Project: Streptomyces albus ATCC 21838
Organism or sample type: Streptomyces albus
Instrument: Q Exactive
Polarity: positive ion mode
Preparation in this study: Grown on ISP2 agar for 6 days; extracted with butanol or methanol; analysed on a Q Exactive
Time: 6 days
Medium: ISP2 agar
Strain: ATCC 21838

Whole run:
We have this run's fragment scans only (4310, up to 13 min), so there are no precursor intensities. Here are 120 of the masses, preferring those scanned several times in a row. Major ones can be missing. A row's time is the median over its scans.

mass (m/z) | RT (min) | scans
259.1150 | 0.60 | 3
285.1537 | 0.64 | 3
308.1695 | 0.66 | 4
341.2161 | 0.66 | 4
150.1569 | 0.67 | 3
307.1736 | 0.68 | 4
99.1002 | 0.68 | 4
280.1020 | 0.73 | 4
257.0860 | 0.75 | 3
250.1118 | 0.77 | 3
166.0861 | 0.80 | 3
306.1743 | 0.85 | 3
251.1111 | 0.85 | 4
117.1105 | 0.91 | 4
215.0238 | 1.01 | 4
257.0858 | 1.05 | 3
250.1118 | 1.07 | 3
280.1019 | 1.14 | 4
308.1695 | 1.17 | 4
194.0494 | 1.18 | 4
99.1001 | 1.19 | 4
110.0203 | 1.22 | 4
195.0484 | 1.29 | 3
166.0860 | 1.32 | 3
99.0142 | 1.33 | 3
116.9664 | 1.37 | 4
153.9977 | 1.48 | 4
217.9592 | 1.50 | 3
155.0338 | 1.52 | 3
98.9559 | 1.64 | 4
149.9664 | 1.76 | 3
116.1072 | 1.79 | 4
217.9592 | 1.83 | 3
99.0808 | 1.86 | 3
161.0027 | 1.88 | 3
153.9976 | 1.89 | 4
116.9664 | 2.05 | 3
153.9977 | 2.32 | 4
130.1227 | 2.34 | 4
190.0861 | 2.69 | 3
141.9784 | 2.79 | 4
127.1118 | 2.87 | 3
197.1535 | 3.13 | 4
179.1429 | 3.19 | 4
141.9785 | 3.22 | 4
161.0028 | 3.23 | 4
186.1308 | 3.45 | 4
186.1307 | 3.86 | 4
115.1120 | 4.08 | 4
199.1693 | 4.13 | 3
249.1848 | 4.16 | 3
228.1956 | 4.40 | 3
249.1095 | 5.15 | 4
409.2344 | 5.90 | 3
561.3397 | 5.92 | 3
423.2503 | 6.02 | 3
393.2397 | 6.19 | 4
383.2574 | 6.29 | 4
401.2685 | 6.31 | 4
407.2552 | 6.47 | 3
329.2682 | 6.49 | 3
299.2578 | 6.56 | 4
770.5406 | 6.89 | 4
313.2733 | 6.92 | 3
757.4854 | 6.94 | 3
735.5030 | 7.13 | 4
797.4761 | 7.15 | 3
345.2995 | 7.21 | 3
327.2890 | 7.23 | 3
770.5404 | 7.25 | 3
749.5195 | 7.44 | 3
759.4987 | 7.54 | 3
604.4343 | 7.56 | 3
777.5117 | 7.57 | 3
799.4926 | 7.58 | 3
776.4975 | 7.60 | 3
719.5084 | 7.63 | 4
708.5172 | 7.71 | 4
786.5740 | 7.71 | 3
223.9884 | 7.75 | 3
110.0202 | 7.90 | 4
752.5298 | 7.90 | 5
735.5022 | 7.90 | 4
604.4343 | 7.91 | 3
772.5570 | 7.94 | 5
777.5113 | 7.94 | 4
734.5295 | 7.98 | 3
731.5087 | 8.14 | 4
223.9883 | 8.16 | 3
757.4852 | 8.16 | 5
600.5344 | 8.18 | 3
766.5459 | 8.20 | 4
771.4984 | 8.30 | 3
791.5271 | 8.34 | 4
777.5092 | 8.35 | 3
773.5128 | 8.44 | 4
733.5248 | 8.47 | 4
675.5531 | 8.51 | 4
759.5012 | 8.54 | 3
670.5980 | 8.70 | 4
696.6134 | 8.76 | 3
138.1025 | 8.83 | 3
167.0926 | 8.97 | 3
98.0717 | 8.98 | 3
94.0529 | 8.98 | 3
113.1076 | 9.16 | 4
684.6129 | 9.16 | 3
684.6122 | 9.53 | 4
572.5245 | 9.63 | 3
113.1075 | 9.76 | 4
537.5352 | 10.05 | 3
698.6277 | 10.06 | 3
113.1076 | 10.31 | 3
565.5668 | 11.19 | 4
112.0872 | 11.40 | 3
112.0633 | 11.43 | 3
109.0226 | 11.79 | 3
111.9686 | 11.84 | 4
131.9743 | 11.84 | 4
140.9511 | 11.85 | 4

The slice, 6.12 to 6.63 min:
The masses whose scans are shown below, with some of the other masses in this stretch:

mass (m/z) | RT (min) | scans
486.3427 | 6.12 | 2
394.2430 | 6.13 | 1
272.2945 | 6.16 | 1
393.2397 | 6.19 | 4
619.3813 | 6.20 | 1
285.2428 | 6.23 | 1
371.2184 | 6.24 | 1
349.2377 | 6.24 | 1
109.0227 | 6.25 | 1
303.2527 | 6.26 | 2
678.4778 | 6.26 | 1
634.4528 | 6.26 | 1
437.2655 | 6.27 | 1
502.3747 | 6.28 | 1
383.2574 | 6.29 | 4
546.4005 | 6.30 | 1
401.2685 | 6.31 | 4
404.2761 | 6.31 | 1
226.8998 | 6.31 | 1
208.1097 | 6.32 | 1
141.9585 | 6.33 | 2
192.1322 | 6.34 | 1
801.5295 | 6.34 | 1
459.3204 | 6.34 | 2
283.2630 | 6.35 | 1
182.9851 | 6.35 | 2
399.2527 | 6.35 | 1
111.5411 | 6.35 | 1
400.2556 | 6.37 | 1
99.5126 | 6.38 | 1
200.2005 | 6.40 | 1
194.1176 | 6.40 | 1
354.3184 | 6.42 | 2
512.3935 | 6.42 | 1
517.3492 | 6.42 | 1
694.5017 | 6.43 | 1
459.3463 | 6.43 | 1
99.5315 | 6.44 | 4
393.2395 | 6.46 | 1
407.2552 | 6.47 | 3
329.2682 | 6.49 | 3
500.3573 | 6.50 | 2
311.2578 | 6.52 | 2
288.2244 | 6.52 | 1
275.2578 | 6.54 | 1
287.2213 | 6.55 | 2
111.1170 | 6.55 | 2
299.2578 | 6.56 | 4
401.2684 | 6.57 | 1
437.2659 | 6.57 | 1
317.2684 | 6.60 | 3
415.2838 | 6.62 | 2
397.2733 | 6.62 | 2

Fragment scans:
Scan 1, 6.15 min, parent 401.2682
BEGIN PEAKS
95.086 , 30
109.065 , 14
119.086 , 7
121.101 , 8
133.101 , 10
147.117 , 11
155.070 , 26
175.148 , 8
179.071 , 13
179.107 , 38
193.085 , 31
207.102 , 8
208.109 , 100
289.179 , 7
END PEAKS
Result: Tentatively Actinopyrone D, CC=C(C)C(O)C(C)C=C(C)C=CCC(C)C=Cc1oc(OC)c(C)c(=O)c1C (C25H36O4, [M+H]+). Confidence 0.52. Class: Prenol lipids.
Peaks:
95.086 C7H11+
109.065 C7H9O+
119.086 C9H11+
121.101 C9H13+
133.101 C10H13+
147.117 C11H15+
155.070 C8H11O3+
175.148 C13H19+
179.071 C10H11O3+
179.107 C11H15O2+
193.085 C11H13O3+
207.102 C12H15O3+
208.109 C12H16O3+•
Ranked candidates for C25H36O4 [M+H]+:
Actinopyrone D, CC=C(C)C(O)C(C)C=C(C)C=CCC(C)C=Cc1oc(OC)c(C)c(=O)c1C 52%
other 48%

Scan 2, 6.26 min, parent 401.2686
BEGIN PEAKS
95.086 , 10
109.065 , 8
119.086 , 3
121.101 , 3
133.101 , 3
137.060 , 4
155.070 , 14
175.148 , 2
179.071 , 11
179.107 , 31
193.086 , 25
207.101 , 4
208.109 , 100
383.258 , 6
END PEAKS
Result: Tentatively Actinopyrone D, CC=C(C)C(O)C(C)C=C(C)C=CCC(C)C=Cc1oc(OC)c(C)c(=O)c1C (C25H36O4, [M+H]+). Confidence 0.54. Class: Prenol lipids.
Peaks:
95.086 C7H11+
109.065 C7H9O+
155.070 C8H11O3+
179.071 C10H11O3+
179.107 C11H15O2+
193.086 C11H13O3+
208.109 C12H16O3+•
383.258 C25H35O3+
Ranked candidates for C25H36O4 [M+H]+:
Actinopyrone D, CC=C(C)C(O)C(C)C=C(C)C=CCC(C)C=Cc1oc(OC)c(C)c(=O)c1C 54%
other 46%

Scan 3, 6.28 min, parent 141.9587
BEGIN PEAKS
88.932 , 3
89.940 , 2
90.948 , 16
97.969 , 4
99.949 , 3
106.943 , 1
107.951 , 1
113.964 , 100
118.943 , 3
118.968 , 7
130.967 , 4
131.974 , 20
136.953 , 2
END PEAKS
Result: Reads as inorganic or metal-containing ion. Confidence 0.80.

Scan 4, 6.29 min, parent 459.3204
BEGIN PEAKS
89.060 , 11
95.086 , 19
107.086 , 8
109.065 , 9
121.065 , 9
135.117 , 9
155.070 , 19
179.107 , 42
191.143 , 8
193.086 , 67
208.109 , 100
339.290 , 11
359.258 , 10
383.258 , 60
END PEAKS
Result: Small ions: 135.117 C10H15+, 121.065 C8H9O+, 109.065 C7H9O+, 107.086 C8H11+, 95.086 C7H11+, 89.060 C4H9O2+. Formula candidates: C27H43N2O4+ 0.32. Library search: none.

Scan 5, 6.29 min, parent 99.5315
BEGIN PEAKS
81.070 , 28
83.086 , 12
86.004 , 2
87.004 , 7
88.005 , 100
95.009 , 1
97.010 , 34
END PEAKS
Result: No confident formula. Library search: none.

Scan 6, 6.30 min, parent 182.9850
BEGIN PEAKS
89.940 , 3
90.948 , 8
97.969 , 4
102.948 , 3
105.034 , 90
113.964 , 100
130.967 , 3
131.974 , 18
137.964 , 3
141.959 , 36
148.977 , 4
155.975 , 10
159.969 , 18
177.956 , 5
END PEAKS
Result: Reads as inorganic or metal-containing ion. Confidence 0.80.

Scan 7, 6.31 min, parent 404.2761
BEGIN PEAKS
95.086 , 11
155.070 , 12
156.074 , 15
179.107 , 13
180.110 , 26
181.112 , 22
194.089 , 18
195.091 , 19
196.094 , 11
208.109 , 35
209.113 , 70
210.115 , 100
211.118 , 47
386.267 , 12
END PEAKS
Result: Mass differences fit H2O to 386.267. Small ions: 95.086 C7H11+. No confident formula. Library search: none.

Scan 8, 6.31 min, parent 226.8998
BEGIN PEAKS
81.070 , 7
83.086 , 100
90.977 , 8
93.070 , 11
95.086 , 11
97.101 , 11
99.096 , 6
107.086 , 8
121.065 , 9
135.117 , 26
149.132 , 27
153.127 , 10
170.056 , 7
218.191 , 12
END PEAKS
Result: No confident formula. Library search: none.

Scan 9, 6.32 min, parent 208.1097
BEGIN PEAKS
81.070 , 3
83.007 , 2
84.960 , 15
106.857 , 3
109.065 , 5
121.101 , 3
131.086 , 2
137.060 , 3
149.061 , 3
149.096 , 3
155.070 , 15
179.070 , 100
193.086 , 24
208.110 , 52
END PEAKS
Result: Small ions: 109.065 C7H9O+. Formula candidates: C8H19NO3P+ 0.50. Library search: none.

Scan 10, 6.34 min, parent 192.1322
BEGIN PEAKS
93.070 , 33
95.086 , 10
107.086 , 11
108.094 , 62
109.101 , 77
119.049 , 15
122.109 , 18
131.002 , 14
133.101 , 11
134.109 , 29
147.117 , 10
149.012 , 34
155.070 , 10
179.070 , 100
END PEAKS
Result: No confident formula. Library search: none.

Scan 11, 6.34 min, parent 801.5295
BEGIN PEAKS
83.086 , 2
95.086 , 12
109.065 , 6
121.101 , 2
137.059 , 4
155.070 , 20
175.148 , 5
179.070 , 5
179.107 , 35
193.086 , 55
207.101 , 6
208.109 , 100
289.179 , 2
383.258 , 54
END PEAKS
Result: Appears at about the same time as scan 1, and together they fit one molecule, C25H36O4, as [M+H]+ there and [2M+H]+ here. That would make the ion C50H73O8+.
Peaks:
95.086 C7H11+
109.065 C7H9O+
155.070 C8H11O3+
175.148 C13H19+
179.070 C10H11O3+
179.107 C11H15O2+
193.086 C11H13O3+
207.101 C12H15O3+
208.109 C12H16O3+•
383.258 C25H35O3+

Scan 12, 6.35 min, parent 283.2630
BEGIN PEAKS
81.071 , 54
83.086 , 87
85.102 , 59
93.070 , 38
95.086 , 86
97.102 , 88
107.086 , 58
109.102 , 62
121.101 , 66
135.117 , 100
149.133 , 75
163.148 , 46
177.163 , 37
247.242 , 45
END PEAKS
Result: The ion is C18H35O2+. Confidence 1.00.
Peaks:
81.071 C6H9+
83.086 C6H11+
85.102 C6H13+
93.070 C7H9+
95.086 C7H11+
97.102 C7H13+
107.086 C8H11+
109.102 C8H13+
121.101 C9H13+
135.117 C10H15+
149.133 C11H17+
247.242 C18H31+

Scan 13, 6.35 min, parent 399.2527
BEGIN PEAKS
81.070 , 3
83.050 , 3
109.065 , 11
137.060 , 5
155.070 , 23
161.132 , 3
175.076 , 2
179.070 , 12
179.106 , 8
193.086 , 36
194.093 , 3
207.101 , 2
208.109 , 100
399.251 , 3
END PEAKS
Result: Ion formula probably C25H35O4+. Confidence 0.88.
Peaks:
109.065 C7H9O+
137.060 C8H9O2+
155.070 C8H11O3+
179.070 C10H11O3+
179.106 C11H15O2+
193.086 C11H13O3+
208.109 C12H16O3+•
399.251 C25H35O4+ (precursor)

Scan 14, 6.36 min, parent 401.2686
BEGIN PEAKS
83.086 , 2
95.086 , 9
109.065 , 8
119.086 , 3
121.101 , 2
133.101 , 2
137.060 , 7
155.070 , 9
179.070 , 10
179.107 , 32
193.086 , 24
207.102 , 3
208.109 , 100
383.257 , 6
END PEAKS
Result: The ion is C25H37O4+. Confidence 1.00. Class: Prenol lipids.
Peaks:
95.086 C7H11+
109.065 C7H9O+
137.060 C8H9O2+
155.070 C8H11O3+
179.070 C10H11O3+
179.107 C11H15O2+
193.086 C11H13O3+
208.109 C12H16O3+•
383.257 C25H35O3+

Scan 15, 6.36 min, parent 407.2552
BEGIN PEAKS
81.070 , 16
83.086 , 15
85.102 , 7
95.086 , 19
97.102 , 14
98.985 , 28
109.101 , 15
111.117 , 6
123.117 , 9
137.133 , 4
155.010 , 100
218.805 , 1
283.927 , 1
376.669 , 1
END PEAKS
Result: The ion is C20H40O6P+. Confidence 0.96. Class: Glycerophospholipids.
Peaks:
81.070 C6H9+
83.086 C6H11+
85.102 C6H13+
95.086 C7H11+
97.102 C7H13+
98.985 H4O4P+
109.101 C8H13+
111.117 C8H15+
123.117 C9H15+
137.133 C10H17+
155.010 C3H8O5P+

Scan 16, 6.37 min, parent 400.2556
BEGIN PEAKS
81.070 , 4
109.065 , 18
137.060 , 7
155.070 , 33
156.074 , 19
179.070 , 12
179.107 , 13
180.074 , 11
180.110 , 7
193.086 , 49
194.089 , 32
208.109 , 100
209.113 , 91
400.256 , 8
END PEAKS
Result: Ion formula probably C25H35O4+. The selected precursor is its M+1 isotope peak. Confidence 0.83.

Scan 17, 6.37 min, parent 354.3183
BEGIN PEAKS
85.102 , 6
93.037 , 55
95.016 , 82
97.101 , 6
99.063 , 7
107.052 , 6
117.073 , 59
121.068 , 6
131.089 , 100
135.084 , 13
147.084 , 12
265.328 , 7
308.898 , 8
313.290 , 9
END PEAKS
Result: Small ions: 97.101 C7H13+, 85.102 C6H13+. No confident formula. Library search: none.

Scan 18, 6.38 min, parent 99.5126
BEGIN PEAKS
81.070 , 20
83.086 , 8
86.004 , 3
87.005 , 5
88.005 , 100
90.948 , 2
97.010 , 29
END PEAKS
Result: No confident formula. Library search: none.

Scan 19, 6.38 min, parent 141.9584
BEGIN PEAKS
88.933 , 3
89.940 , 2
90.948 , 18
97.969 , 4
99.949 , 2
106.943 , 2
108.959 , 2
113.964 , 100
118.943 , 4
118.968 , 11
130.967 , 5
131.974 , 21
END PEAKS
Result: Reads as inorganic or metal-containing ion. Confidence 0.80.

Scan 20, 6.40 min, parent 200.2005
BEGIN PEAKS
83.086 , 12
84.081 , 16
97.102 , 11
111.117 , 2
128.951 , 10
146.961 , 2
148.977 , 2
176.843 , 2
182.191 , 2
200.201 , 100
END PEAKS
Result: Likely formula C12H25NO ([M+H]+, ion C12H26NO+). Confidence 0.86.
Peaks:
83.086 C6H11+
84.081 C5H10N+
97.102 C7H13+
111.117 C8H15+
182.191 C12H24N+
200.201 C12H26NO+ (precursor)

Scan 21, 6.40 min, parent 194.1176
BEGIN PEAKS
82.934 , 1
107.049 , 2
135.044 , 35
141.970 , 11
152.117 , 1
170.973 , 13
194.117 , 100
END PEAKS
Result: The ion is C11H16NO2+. A better scan would help confirm this. Confidence 0.95.
Peaks:
107.049 C7H7O+
135.044 C8H7O2+
194.117 C11H16NO2+ (precursor)

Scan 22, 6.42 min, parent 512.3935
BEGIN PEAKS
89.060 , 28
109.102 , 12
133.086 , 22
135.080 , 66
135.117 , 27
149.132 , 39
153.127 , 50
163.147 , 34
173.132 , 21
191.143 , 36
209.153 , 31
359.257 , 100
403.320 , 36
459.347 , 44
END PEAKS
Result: Formula candidates: C29H54NO6+ 0.53. If C29H54NO6+: fragment formulas: 459.347 C29H47O4+, 403.320 C26H43O3+, 209.153 C13H21O2+, 191.143 C13H19O+, 173.132 C13H17+, 153.127 C10H17O+, 149.132 C11H17+, 135.117 C10H15+, 135.080 C9H11O+, 109.102 C8H13+. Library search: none.

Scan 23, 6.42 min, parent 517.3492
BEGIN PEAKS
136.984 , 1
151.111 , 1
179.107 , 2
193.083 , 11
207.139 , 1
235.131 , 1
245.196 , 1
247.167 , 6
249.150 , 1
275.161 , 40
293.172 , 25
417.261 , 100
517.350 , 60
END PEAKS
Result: No confident formula. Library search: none.

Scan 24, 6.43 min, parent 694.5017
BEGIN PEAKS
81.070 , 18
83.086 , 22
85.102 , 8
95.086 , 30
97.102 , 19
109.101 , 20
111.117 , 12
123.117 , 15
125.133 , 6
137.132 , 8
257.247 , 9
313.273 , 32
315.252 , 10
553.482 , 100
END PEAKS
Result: The ion is C36H73NO9P+. Confidence 0.99. Class: Glycerophospholipids.
Peaks:
81.070 C6H9+
83.086 C6H11+
85.102 C6H13+
95.086 C7H11+
97.102 C7H13+
109.101 C8H13+
111.117 C8H15+
123.117 C9H15+
125.133 C9H17+
137.132 C10H17+
257.247 C16H33O2+
313.273 C19H37O3+
315.252 C18H35O4+
553.482 C34H65O5+

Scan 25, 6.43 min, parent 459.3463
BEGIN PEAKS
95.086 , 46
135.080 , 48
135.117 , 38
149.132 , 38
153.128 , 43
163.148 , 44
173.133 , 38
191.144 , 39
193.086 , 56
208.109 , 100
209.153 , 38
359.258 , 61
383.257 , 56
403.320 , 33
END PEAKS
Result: The ion is C29H47O4+. Confidence 0.95.
Peaks:
95.086 C7H11+
135.080 C9H11O+
135.117 C10H15+
149.132 C11H17+
153.128 C10H17O+
163.148 C12H19+
173.133 C13H17+
191.144 C13H19O+
193.086 C11H13O3+
208.109 C12H16O3+•
209.153 C13H21O2+
359.258 C23H35O3+
403.320 C26H43O3+

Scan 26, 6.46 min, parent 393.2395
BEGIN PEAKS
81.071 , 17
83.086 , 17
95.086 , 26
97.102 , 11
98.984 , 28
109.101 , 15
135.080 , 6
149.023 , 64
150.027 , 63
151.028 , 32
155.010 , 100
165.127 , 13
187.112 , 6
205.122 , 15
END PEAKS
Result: Small ions: 109.101 C8H13+, 97.102 C7H13+, 95.086 C7H11+, 83.086 C6H11+, 81.071 C6H9+. No confident formula. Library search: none.

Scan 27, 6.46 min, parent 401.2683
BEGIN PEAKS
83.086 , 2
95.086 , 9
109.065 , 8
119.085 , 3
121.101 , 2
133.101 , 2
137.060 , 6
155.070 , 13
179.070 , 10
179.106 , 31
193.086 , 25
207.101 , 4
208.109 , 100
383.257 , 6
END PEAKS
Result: Tentatively Actinopyrone D, CC=C(C)C(O)C(C)C=C(C)C=CCC(C)C=Cc1oc(OC)c(C)c(=O)c1C (C25H36O4, [M+H]+). Confidence 0.54. Class: Prenol lipids.
Peaks:
95.086 C7H11+
109.065 C7H9O+
137.060 C8H9O2+
155.070 C8H11O3+
179.070 C10H11O3+
179.106 C11H15O2+
193.086 C11H13O3+
208.109 C12H16O3+•
383.257 C25H35O3+
Ranked candidates for C25H36O4 [M+H]+:
Actinopyrone D, CC=C(C)C(O)C(C)C=C(C)C=CCC(C)C=Cc1oc(OC)c(C)c(=O)c1C 54%
other 46%

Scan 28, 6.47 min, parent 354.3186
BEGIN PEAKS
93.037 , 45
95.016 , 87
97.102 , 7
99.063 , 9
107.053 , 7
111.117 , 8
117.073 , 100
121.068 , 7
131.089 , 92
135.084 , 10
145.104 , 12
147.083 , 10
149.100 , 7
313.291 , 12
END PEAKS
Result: Small ions: 111.117 C8H15+, 97.102 C7H13+. No confident formula. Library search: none.

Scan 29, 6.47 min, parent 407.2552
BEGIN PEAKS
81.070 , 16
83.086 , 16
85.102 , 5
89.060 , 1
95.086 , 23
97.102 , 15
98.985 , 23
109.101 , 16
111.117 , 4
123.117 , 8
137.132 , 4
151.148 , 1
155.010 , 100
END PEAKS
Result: The ion is C20H40O6P+. Confidence 0.96. Class: Glycerophospholipids.
Peaks:
81.070 C6H9+
83.086 C6H11+
85.102 C6H13+
95.086 C7H11+
97.102 C7H13+
98.985 H4O4P+
109.101 C8H13+
123.117 C9H15+
155.010 C3H8O5P+

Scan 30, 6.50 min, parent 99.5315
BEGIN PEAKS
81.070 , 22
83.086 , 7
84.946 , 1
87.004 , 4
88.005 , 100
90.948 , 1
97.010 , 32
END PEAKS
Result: No confident formula. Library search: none.

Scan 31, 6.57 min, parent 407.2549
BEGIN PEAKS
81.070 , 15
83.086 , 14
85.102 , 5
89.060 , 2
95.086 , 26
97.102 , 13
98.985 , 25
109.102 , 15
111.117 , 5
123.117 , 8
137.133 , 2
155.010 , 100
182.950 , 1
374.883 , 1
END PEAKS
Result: The ion is C20H40O6P+. Confidence 0.96.
Peaks:
81.070 C6H9+
83.086 C6H11+
85.102 C6H13+
95.086 C7H11+
97.102 C7H13+
98.985 H4O4P+
109.102 C8H13+
111.117 C8H15+
123.117 C9H15+
155.010 C3H8O5P+

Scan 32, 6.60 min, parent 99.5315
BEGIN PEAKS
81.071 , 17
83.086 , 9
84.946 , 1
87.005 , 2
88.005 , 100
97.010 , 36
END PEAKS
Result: No confident formula. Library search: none.

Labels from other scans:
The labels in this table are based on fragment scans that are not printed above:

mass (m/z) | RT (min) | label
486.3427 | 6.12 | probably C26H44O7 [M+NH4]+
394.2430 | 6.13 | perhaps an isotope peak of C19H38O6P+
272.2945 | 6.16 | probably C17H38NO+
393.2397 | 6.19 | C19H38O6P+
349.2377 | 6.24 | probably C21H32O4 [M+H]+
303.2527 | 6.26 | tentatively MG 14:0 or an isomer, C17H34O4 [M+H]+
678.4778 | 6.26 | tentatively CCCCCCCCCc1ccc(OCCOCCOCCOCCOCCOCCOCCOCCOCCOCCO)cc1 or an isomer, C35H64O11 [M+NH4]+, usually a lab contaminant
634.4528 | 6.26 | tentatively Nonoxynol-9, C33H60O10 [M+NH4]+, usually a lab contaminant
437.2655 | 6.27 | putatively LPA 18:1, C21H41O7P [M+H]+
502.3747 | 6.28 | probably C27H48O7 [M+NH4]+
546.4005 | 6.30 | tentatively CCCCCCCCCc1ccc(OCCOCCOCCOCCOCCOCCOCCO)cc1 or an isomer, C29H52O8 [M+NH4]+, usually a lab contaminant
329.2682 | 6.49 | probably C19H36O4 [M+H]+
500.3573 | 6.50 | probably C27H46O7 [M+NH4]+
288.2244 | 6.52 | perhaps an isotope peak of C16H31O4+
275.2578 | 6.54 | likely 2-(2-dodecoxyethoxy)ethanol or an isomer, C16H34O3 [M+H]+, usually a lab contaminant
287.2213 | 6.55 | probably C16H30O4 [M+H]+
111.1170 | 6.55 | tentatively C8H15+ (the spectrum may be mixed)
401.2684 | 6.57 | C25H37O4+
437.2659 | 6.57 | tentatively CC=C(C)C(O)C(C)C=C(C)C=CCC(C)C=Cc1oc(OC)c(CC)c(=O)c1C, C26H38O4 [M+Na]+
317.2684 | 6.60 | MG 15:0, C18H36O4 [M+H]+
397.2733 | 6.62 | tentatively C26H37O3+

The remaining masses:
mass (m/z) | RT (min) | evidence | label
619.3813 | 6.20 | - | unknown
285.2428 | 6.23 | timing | probably [M+H-H2O]+ of the molecule that gives 303.2527 (tentatively MG 14:0 or an isomer)
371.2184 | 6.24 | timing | probably [M+Na]+ of the molecule that gives 349.2377 (C21H32O4)
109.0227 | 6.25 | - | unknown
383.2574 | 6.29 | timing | probably [M+H-H2O]+ of the molecule that gives 401.2685 (tentatively Actinopyrone D)
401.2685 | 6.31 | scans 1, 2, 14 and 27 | tentatively Actinopyrone D, C25H36O4 [M+H]+
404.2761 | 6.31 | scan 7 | unknown
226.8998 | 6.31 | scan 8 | unknown
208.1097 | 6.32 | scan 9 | unknown
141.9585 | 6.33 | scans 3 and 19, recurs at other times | probably an inorganic or metal-containing ion (perhaps background, or a peak's tail)
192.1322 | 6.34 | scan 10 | unknown
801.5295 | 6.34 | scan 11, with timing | probably [2M+H]+ of the molecule that gives 401.2685 (tentatively Actinopyrone D)
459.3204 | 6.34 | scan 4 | unknown
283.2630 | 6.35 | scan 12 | C18H35O2+
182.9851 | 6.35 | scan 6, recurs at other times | probably an inorganic or metal-containing ion (perhaps background, or a peak's tail)
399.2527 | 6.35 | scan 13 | tentatively C25H35O4+
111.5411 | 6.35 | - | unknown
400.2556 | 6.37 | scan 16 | perhaps an isotope peak of C25H35O4+
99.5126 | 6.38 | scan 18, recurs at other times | unknown (perhaps background, or a peak's tail)
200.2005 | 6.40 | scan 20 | probably C12H25NO [M+H]+
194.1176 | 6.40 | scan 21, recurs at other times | probably C11H16NO2+ (perhaps background, or a peak's tail)
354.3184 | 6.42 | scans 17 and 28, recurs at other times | unknown (perhaps background, or a peak's tail)
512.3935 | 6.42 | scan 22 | unknown
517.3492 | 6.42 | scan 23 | unknown
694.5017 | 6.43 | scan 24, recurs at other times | C36H73NO9P+ (perhaps background, or a peak's tail)
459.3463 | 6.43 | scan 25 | C29H47O4+
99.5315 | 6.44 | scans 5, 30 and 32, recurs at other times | unknown (perhaps background, or a peak's tail)
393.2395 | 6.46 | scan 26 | unknown
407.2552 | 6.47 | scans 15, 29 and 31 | C20H40O6P+
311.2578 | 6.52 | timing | probably [M+H-H2O]+ of the molecule that gives 329.2682 (C19H36O4)
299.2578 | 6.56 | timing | probably [M+H-H2O]+ of the molecule that gives 317.2684 (MG 15:0)
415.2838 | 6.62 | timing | probably [M+H]+ of the molecule that gives 437.2659 (C26H38O4)

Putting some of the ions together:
- At 6.24 min, 2 masses probably come from one molecule, C21H32O4: 349.2377 [M+H]+ and 371.2184 [M+Na]+.
- At 6.26 min, 2 masses probably come from one molecule, tentatively MG 14:0 or an isomer (C17H34O4): 303.2527 [M+H]+ and 285.2428 [M+H-H2O]+.
- At 6.31 min, 3 masses probably come from one molecule, tentatively Actinopyrone D (C25H36O4): 401.2685 [M+H]+, 383.2574 [M+H-H2O]+ and 801.5295 [2M+H]+.
- At 6.49 min, 2 masses probably come from one molecule, C19H36O4: 329.2682 [M+H]+ and 311.2578 [M+H-H2O]+.
- At 6.57 min, 2 masses probably come from one molecule, tentatively CC=C(C)C(O)C(C)C=C(C)C=CCC(C)C=Cc1oc(OC)c(CC)c(=O)c1C (C26H38O4): 437.2659 [M+Na]+ and 415.2838 [M+H]+.
- At 6.60 min, 2 masses probably come from one molecule, MG 15:0 (C18H36O4): 317.2684 [M+H]+ and 299.2578 [M+H-H2O]+.